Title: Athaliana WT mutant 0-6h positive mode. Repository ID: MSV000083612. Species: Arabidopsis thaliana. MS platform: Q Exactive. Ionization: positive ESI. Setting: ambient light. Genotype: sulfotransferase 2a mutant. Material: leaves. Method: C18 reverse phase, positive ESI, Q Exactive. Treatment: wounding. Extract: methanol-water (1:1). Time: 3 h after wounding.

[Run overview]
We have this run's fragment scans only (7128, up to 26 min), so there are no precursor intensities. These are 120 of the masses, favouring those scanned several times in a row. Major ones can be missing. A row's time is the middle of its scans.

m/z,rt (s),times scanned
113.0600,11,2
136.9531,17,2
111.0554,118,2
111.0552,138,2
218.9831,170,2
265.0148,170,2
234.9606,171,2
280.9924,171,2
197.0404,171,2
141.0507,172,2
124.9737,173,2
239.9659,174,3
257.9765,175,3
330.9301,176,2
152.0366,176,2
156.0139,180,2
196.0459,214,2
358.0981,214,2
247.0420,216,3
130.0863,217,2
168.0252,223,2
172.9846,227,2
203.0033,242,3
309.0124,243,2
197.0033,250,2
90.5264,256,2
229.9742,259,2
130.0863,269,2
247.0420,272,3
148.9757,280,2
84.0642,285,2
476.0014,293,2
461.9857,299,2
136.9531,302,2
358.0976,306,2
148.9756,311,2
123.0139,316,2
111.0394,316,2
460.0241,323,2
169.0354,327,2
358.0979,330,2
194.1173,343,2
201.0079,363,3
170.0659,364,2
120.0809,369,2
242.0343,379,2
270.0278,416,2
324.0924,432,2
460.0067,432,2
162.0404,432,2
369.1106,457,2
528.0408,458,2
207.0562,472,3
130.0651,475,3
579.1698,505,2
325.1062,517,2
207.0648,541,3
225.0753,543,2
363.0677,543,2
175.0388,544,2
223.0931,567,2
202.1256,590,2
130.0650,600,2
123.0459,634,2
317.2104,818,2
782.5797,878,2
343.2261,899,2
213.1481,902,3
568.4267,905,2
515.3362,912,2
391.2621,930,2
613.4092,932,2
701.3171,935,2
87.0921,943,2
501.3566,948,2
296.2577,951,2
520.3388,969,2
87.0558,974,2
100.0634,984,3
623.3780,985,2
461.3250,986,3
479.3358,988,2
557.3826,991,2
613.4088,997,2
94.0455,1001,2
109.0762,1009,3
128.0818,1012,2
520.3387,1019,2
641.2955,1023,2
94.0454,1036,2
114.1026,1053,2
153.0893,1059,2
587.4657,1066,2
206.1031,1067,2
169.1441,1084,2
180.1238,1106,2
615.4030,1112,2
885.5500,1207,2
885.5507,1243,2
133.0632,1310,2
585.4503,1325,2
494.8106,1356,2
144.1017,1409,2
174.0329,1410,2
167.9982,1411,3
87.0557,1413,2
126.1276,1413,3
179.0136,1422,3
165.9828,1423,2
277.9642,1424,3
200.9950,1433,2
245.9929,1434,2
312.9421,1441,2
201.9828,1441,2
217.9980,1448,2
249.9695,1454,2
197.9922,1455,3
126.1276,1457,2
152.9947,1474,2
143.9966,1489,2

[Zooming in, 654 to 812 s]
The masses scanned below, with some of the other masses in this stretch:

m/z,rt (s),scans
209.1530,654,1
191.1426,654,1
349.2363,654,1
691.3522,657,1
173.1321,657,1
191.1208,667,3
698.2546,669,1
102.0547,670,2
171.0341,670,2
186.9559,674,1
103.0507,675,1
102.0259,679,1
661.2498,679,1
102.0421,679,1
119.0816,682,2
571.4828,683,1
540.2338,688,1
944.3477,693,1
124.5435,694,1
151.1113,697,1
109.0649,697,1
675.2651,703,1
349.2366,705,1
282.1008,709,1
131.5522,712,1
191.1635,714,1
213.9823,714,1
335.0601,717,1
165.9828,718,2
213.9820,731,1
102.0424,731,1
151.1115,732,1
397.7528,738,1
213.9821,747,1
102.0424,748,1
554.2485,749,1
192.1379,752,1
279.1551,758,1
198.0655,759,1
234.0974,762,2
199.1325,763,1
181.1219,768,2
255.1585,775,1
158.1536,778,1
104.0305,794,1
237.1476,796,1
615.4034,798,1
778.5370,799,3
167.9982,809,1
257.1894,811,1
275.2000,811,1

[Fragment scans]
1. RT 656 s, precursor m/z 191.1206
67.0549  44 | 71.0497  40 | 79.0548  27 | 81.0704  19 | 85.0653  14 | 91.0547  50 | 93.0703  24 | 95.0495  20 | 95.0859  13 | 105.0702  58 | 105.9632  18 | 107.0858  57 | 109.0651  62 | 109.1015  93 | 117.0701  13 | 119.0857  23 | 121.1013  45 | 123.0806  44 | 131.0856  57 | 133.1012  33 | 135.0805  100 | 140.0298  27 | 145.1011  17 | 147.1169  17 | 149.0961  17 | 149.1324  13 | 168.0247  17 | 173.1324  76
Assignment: Small ions: 85.0653 C5H9O+, 71.0497 C4H7O+.

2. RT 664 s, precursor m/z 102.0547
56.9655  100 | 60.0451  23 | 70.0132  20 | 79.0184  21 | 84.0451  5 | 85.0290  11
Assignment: Tentative composition C4H8NO2+. Some main peaks are unassigned, so the spectrum may be mixed.

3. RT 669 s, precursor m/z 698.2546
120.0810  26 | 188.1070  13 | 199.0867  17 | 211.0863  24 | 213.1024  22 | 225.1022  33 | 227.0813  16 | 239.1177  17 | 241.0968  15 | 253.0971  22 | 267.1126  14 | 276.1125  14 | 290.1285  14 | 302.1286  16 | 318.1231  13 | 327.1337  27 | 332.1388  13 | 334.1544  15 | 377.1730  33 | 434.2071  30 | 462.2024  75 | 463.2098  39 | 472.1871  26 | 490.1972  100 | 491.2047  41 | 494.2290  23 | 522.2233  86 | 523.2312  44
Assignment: Small ions: 120.0810 C8H10N+.

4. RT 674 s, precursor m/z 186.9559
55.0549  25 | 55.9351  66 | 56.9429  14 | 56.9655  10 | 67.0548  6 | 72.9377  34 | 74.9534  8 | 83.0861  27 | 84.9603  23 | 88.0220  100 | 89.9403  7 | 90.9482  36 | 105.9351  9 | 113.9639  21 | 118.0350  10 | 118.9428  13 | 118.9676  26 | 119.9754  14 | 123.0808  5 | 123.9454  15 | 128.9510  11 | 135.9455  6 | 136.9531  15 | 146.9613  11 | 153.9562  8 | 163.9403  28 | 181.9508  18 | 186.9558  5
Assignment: Reads as inorganic or metal-containing ion.

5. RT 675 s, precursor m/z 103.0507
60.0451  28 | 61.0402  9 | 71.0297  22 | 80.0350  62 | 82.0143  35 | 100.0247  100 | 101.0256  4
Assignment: Mass differences fit HNCO to 60.0451. Small ions: 60.0451 C2H6NO+.

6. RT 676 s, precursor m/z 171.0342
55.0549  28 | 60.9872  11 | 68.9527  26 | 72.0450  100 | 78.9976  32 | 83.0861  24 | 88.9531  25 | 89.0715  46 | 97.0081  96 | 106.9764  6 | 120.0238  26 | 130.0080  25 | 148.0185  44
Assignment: Small ions: 55.0549 C4H7+.

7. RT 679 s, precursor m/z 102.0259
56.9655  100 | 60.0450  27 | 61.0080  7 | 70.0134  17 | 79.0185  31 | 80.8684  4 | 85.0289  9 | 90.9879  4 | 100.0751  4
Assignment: Unknown.

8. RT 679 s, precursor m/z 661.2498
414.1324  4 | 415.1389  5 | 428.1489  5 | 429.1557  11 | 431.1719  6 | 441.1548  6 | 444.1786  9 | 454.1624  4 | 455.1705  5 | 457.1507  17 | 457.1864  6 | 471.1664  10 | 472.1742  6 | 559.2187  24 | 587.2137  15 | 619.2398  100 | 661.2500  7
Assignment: Candidate ion formulas, none certain: C33H41O14+ 0.70. If right, neutral C33H40O14, [M+H]+. Assuming C33H41O14+: peaks explained: 619.2398 C31H39O13+, 587.2137 C30H35O12+, 559.2187 C29H35O11+, 471.1664 C25H27O9+, 457.1864 C25H29O8+, 457.1507 C24H25O9+, 455.1705 C25H27O8+, 441.1548 C24H25O8+, 431.1719 C23H27O8+, 429.1557 C23H25O8+, 415.1389 C22H23O8+.

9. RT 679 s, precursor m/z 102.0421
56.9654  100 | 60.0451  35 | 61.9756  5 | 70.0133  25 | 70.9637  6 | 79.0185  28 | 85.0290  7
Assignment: Small ions: 60.0451 C2H6NO+.

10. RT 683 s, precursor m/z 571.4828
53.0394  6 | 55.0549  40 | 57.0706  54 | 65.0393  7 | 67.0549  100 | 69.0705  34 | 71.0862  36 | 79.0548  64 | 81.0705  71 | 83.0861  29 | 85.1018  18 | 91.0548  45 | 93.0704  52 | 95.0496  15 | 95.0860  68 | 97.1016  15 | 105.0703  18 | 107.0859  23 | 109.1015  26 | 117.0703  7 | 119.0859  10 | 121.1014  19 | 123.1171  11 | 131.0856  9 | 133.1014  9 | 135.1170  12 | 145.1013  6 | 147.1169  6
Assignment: Candidate ion formulas, none certain: C34H68O4P+ 0.13. Small ions: 147.1169 C11H15+, 145.1013 C11H13+, 135.1170 C10H15+, 133.1014 C10H13+, 131.0856 C10H11+, 123.1171 C9H15+, 121.1014 C9H13+, 119.0859 C9H11+, 117.0703 C9H9+, 109.1015 C8H13+, 107.0859 C8H11+, 105.0703 C8H9+, 97.1016 C7H13+, 95.0860 C7H11+, 95.0496 C6H7O+, 93.0704 C7H9+, 91.0548 C7H7+, 85.1018 C6H13+, 83.0861 C6H11+, 81.0705 C6H9+, 79.0548 C6H7+, 71.0862 C5H11+, 69.0705 C5H9+, 67.0549 C5H7+, 65.0393 C5H5+, 57.0706 C4H9+, 55.0549 C4H7+, 53.0394 C4H5+.

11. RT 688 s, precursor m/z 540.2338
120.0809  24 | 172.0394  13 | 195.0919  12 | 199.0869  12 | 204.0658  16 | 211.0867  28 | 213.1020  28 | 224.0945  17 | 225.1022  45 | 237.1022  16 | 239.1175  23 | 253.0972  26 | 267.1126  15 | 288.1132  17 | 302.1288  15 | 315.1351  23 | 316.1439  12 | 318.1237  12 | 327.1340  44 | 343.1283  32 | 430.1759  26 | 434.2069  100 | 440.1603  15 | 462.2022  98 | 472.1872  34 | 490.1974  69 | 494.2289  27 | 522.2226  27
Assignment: Likely formula C28H33N3O8 ([M+H]+, ion C28H34N3O8+).
Assigned peaks:
494.2289 C27H32N3O6+ (loss of CH2O2)
490.1974 C27H28N3O6+
472.1872 C27H26N3O5+
462.2022 C26H28N3O5+ (loss of C2H6O3)
440.1603 C26H22N3O4+
434.2069 C22H30N2O7+•
430.1759 C25H24N3O4+
343.1283 C15H21NO8+•
327.1340 C18H19N2O4+
318.1237 C19H16N3O2+
316.1439 C17H20N2O4+•
315.1351 C17H19N2O4+
302.1288 C19H16N3O+
288.1132 C18H14N3O+
253.0972 C15H13N2O2+
237.1022 C15H13N2O+
225.1022 C14H13N2O+
224.0945 C14H12N2O+•
213.1020 C13H13N2O+
211.0867 C13H11N2O+
204.0658 C11H10NO3+
199.0869 C12H11N2O+
195.0919 C13H11N2+
172.0394 C10H6NO2+
120.0809 C8H10N+

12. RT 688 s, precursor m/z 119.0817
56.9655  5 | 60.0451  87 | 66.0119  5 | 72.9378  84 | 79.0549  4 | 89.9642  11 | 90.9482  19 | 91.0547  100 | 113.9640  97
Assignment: Tentative composition C4H11N2O2+. Some main peaks are unassigned, so the spectrum may be mixed.

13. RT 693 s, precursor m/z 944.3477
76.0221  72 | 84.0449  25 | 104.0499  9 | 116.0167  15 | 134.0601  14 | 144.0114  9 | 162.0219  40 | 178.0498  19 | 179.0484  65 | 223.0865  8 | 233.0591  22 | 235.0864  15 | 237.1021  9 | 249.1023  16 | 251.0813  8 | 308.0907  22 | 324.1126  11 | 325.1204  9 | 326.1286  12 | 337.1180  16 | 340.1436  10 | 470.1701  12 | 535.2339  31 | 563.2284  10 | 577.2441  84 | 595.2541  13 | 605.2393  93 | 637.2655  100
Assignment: Small ions: 104.0499 C7H6N+, 84.0449 C4H6NO+.

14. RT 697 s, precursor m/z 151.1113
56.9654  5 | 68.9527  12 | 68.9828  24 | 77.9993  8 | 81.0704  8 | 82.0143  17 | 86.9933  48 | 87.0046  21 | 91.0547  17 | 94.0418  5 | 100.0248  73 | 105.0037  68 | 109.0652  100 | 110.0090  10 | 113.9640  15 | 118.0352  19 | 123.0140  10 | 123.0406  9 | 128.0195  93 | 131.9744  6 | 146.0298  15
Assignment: The ion is C10H15O+. Possibly formed in the source. Some main peaks are unassigned, so the spectrum may be mixed.

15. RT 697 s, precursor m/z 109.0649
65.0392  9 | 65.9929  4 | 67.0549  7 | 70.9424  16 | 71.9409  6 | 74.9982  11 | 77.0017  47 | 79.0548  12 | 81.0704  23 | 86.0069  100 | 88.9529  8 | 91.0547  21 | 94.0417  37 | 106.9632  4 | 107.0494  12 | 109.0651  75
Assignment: Likely formula C7H8O ([M+H]+, ion C7H9O+).

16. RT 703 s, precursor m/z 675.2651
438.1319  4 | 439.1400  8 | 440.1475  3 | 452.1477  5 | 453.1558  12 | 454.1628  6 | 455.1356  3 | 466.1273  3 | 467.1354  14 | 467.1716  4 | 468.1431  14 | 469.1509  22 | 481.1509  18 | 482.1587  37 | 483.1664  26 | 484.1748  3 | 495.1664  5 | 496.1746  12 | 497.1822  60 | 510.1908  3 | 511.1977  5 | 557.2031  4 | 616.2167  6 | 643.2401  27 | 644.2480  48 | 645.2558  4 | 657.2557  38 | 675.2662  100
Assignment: Candidate ion formulas, none certain: C34H43O14+ 0.59; C35H39N4O10+ 0.24. If right, neutral C34H42O14, [M+H]+. Assuming C34H43O14+: fragments: 657.2557 C34H41O13+, 645.2558 C33H41O13+, 643.2401 C33H39O13+, 557.2031 C29H33O11+, 511.1977 C28H31O9+, 497.1822 C27H29O9+, 495.1664 C27H27O9+, 483.1664 C26H27O9+, 481.1509 C26H25O9+, 469.1509 C25H25O9+, 467.1716 C26H27O8+, 467.1354 C25H23O9+, 455.1356 C24H23O9+, 453.1558 C25H25O8+, 439.1400 C24H23O8+.

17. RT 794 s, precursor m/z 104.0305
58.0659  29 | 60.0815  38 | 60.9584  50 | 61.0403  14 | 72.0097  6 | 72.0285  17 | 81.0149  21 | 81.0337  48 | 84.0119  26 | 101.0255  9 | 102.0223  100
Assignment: No annotation.

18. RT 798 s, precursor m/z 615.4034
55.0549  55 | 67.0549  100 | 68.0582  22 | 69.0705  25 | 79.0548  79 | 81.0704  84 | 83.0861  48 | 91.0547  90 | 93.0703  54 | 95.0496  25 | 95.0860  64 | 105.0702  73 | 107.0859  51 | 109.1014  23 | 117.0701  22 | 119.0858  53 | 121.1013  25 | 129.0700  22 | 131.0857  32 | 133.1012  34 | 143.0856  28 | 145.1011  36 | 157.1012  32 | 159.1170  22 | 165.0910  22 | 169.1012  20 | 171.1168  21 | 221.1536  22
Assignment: The ion is C40H55O5+. A better scan would help confirm this.
Assigned peaks:
221.1536 C14H21O2+
171.1168 C13H15+
169.1012 C13H13+
165.0910 C10H13O2+
159.1170 C12H15+
157.1012 C12H13+
145.1011 C11H13+
143.0856 C11H11+
133.1012 C10H13+
131.0857 C10H11+
129.0700 C10H9+
121.1013 C9H13+
119.0858 C9H11+
117.0701 C9H9+
109.1014 C8H13+
107.0859 C8H11+
105.0702 C8H9+
95.0860 C7H11+
95.0496 C6H7O+
93.0703 C7H9+
91.0547 C7H7+
83.0861 C6H11+
81.0704 C6H9+
79.0548 C6H7+
69.0705 C5H9+
67.0549 C5H7+
55.0549 C4H7+

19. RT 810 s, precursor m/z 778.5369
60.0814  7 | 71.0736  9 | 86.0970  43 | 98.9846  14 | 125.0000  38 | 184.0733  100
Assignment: Tentative composition C42H78NNaO8P+. Likely class: Glycerophospholipids. Another ion of the same compound would help confirm this.
Assigned peaks:
86.0970 C5H12N+
60.0814 C3H10N+

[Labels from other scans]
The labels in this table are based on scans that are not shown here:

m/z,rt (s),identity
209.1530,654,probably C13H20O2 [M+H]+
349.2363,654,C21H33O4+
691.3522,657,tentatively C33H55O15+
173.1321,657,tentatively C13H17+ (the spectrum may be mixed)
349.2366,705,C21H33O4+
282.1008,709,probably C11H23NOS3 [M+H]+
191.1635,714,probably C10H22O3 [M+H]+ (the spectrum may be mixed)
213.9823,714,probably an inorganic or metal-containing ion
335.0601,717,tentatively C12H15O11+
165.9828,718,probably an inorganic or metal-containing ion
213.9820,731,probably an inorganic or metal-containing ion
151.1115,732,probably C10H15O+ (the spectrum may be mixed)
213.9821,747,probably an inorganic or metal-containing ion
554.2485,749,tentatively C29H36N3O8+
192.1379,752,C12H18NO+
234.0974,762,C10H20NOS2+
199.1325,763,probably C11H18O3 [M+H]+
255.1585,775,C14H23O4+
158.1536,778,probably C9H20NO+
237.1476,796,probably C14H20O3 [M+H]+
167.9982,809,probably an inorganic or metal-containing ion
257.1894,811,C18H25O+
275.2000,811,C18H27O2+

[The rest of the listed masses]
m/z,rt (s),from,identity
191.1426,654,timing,probably [M+H-H2O]+ of the molecule that gives 209.1530 (C13H20O2)
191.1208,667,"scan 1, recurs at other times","no label (perhaps background, or a peak's tail)"
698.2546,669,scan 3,no label
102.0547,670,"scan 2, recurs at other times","tentatively C4H8NO2+ (the spectrum may be mixed) (perhaps background, or a peak's tail)"
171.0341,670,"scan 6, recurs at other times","no label (perhaps background, or a peak's tail)"
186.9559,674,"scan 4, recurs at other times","probably an inorganic or metal-containing ion (perhaps background, or a peak's tail)"
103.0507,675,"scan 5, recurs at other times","no label (perhaps background, or a peak's tail)"
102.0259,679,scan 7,no label
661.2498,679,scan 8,no label
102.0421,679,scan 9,no label
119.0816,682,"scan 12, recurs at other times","tentatively C4H11N2O2+ (the spectrum may be mixed) (perhaps background, or a peak's tail)"
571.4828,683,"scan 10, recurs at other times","no label (perhaps background, or a peak's tail)"
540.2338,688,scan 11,probably C28H33N3O8 [M+H]+
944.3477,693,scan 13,no label
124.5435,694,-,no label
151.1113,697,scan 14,probably C10H15O+ (the spectrum may be mixed)
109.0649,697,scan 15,probably C7H8O [M+H]+
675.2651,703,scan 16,no label
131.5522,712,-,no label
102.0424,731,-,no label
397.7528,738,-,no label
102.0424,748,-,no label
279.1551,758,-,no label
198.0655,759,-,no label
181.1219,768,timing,probably [M+H-H2O]+ of the molecule that gives 199.1325 (C11H18O3)
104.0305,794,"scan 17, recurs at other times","no label (perhaps background, or a peak's tail)"
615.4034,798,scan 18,probably C40H55O5+
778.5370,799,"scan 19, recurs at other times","tentatively C42H78NNaO8P+ (perhaps background, or a peak's tail)"

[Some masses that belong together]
- At 654 s, 2 masses probably come from one molecule, C13H20O2: 209.1530 [M+H]+ and 191.1426 [M+H-H2O]+.
- At 763 s, 2 masses probably come from one molecule, C11H18O3: 199.1325 [M+H]+ and 181.1219 [M+H-H2O]+.